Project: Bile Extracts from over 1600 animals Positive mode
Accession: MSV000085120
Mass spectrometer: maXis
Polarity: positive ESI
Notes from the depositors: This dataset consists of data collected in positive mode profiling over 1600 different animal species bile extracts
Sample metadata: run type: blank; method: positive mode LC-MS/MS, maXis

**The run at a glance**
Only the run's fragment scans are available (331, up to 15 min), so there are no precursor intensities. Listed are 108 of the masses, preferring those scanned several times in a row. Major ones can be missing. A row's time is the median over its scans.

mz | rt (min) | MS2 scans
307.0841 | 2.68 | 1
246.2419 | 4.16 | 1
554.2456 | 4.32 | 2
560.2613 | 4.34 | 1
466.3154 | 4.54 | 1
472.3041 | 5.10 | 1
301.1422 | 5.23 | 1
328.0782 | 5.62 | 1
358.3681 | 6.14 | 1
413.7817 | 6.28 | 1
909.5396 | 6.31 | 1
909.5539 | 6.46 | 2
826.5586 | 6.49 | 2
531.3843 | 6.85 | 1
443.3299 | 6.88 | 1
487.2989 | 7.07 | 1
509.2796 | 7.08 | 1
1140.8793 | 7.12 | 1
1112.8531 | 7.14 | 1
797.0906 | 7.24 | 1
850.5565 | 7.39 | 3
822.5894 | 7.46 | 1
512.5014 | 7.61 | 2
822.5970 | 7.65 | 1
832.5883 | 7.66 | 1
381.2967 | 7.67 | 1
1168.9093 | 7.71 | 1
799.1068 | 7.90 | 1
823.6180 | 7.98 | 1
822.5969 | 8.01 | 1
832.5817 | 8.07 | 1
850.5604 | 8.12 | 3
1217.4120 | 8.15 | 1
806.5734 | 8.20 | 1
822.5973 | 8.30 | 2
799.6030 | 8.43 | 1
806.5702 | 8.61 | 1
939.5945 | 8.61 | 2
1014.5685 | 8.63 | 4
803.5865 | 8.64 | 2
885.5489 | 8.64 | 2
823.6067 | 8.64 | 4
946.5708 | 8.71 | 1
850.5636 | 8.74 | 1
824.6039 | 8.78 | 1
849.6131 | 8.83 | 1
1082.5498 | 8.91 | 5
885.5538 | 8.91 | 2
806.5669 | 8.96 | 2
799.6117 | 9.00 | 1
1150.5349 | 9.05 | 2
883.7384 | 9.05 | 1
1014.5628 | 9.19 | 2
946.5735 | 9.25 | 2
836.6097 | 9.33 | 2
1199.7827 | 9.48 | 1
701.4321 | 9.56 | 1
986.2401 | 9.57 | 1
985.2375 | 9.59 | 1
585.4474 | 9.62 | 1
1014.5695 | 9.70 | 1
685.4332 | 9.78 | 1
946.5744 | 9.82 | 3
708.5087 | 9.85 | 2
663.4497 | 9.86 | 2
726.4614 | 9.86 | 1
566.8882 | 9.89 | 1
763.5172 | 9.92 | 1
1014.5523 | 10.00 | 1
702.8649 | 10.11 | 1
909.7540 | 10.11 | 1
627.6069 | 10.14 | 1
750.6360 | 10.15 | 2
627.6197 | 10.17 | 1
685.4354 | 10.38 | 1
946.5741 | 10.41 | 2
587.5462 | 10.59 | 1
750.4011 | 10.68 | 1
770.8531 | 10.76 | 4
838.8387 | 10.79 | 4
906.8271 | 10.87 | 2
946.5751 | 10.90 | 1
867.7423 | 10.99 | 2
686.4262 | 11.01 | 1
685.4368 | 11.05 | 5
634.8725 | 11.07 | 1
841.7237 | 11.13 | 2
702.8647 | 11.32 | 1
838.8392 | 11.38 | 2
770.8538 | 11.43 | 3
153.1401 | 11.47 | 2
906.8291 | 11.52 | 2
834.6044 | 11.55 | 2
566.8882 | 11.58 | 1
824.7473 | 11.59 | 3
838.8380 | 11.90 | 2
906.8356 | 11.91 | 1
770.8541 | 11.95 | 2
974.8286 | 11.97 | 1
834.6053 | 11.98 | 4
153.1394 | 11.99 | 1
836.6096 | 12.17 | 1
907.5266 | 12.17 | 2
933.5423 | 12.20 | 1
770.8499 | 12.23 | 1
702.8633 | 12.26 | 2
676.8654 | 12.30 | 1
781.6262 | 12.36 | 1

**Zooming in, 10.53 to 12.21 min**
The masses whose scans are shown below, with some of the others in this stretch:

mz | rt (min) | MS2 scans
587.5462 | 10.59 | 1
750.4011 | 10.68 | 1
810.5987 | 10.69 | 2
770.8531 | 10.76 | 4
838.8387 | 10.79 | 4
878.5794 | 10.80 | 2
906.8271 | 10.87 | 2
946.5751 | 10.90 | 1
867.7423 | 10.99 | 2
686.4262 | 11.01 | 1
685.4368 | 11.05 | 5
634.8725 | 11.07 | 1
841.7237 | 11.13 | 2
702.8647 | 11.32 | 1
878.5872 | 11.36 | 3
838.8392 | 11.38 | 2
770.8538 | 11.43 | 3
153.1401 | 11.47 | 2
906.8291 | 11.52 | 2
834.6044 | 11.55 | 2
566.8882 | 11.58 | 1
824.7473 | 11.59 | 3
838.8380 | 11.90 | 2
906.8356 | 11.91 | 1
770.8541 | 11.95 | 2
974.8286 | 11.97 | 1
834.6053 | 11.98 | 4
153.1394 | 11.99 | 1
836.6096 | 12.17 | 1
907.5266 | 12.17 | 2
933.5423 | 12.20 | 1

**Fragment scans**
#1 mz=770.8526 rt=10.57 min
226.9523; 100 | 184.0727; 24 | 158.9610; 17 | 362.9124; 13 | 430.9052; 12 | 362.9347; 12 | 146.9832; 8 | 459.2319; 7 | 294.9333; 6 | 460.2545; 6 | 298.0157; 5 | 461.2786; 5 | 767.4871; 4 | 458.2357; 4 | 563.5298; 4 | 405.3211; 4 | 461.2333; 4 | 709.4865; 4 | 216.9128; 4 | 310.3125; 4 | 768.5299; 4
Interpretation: Reads as salt cluster ion. This scan alone may not settle the call.

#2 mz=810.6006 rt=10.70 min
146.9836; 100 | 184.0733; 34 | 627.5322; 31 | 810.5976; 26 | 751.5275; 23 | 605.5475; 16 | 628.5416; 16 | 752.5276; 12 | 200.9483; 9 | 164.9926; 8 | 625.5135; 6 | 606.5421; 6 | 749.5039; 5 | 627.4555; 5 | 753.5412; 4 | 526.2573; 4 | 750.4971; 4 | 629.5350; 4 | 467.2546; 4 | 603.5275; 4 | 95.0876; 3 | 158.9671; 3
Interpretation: Losses from the precursor: C3H9N to 751.5275. Likely the lipid PC 38:4 (C46H84NO8P, [M+H]+). This scan alone may not settle the call.

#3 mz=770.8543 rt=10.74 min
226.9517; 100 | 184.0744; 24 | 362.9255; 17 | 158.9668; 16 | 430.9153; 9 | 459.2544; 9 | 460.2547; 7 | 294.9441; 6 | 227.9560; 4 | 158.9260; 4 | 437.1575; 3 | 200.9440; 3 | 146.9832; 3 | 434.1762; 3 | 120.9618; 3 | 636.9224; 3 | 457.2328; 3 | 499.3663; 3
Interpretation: Reads as salt cluster ion.

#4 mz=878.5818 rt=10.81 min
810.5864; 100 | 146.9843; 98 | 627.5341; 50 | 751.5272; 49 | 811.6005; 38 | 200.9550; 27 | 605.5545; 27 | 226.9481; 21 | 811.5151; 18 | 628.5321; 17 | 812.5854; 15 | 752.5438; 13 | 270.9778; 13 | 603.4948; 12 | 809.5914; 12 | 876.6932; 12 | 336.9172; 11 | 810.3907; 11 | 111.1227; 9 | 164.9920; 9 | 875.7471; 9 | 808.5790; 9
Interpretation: Tentative composition C47H86NNaO10P+. This ion alone may not settle the call.

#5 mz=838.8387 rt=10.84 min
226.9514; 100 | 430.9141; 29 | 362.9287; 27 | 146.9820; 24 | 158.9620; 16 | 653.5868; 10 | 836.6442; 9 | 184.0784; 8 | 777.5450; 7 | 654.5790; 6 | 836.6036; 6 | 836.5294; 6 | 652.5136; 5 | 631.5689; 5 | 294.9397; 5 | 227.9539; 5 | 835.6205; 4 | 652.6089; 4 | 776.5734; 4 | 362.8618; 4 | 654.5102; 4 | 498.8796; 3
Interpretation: Reads as salt cluster ion. This scan alone may not settle the call.

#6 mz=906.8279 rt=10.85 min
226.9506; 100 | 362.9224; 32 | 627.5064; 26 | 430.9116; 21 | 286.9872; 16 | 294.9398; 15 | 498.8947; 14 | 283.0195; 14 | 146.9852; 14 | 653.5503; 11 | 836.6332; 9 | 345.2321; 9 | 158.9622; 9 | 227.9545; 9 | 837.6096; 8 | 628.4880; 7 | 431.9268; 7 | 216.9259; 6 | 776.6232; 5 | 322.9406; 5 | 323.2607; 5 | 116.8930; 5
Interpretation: Reads as salt cluster ion. This scan alone may not settle the call.

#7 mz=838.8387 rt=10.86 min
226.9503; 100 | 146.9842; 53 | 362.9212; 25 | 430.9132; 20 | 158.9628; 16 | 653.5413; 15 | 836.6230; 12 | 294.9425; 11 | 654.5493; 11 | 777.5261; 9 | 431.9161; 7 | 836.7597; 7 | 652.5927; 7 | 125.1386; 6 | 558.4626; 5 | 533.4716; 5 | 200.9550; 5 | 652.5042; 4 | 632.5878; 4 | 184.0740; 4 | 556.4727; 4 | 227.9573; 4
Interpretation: Reads as salt cluster ion. This scan alone may not settle the call.

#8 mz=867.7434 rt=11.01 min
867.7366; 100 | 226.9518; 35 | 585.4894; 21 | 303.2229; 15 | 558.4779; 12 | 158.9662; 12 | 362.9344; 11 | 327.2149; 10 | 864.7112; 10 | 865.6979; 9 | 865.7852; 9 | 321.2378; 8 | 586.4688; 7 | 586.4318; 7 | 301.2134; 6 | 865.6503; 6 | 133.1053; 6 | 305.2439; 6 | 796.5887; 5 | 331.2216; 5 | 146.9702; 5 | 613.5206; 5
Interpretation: Peaks explained: 585.4894 C38H65O4+, 327.2149 C18H31O5+, 301.2134 C20H29O2+. Tentative composition C56H99O6+.

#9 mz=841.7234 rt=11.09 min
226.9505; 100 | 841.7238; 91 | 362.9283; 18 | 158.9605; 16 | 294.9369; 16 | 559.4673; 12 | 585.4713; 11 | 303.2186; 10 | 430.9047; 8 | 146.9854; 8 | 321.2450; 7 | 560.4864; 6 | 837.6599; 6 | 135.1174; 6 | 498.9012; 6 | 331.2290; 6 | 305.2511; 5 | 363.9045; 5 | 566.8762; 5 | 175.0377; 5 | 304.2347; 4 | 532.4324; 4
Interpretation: Fragments: 559.4673 C36H63O4+, 303.2186 C16H31O5+. Tentative composition C54H97O6+. Some main peaks are unassigned, so the spectrum may be mixed.

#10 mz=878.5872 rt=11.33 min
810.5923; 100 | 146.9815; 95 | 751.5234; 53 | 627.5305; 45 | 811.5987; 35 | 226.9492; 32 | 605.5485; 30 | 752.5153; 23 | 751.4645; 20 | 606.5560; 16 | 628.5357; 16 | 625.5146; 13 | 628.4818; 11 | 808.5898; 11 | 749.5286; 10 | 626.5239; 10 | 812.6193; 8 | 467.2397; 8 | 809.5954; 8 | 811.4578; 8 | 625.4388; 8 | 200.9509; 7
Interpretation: Tentative composition C47H86NNaO10P+. This ion alone may not settle the call.

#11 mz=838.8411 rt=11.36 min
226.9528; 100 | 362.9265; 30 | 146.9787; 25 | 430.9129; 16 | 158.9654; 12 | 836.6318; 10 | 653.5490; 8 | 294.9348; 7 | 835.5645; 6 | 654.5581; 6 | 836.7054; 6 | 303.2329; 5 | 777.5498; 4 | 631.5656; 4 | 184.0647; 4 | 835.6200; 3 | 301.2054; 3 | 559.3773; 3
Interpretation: Reads as salt cluster ion.

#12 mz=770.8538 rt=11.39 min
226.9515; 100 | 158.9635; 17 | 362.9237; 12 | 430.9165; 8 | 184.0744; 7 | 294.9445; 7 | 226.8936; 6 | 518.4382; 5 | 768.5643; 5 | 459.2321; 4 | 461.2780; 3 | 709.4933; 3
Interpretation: Reads as salt cluster ion. This scan alone may not settle the call.

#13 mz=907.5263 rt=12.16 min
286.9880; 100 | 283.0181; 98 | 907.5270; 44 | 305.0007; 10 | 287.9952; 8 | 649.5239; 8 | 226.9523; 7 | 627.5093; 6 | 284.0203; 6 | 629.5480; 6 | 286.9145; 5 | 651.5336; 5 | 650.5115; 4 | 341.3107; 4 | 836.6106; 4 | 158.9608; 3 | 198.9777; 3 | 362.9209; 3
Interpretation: Tentative composition C47H81NaO13P+.

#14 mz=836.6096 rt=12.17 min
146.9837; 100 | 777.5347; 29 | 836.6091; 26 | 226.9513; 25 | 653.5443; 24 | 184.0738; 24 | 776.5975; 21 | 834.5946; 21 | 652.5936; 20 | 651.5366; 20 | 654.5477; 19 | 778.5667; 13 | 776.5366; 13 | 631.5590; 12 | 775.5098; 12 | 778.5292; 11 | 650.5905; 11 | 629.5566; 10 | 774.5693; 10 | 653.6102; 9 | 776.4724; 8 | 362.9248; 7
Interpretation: Losses from the precursor: C3H9N to 777.5347. Ion C48H87NO8P+, likely [M+H]+ of C48H86NO8P; structure open.

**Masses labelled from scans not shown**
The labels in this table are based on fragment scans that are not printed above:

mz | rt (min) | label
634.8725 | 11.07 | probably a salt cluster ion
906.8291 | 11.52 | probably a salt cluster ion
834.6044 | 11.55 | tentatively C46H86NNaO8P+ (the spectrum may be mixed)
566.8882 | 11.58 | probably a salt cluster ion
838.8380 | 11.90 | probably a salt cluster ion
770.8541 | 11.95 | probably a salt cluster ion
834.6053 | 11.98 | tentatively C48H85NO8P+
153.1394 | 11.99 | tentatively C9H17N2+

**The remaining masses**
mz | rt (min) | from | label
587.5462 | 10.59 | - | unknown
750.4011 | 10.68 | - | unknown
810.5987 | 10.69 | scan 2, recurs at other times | likely PC 38:4, C46H84NO8P [M+H]+ (perhaps background, or a peak's tail)
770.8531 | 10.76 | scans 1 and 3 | probably a salt cluster ion
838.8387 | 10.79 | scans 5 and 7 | probably a salt cluster ion
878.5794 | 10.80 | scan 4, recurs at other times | tentatively C47H86NNaO10P+ (perhaps background, or a peak's tail)
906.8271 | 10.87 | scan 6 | probably a salt cluster ion
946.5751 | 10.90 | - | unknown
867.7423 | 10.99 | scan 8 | tentatively C56H99O6+
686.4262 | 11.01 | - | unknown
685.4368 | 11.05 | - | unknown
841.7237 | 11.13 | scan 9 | tentatively C54H97O6+ (the spectrum may be mixed)
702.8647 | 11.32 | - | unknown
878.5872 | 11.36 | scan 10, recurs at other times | tentatively C47H86NNaO10P+ (perhaps background, or a peak's tail)
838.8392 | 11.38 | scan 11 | probably a salt cluster ion
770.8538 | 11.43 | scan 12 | probably a salt cluster ion
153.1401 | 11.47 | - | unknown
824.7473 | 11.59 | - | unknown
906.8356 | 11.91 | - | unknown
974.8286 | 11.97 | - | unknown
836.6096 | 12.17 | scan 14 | probably C48H86NO8P [M+H]+
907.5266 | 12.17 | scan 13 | tentatively C47H81NaO13P+
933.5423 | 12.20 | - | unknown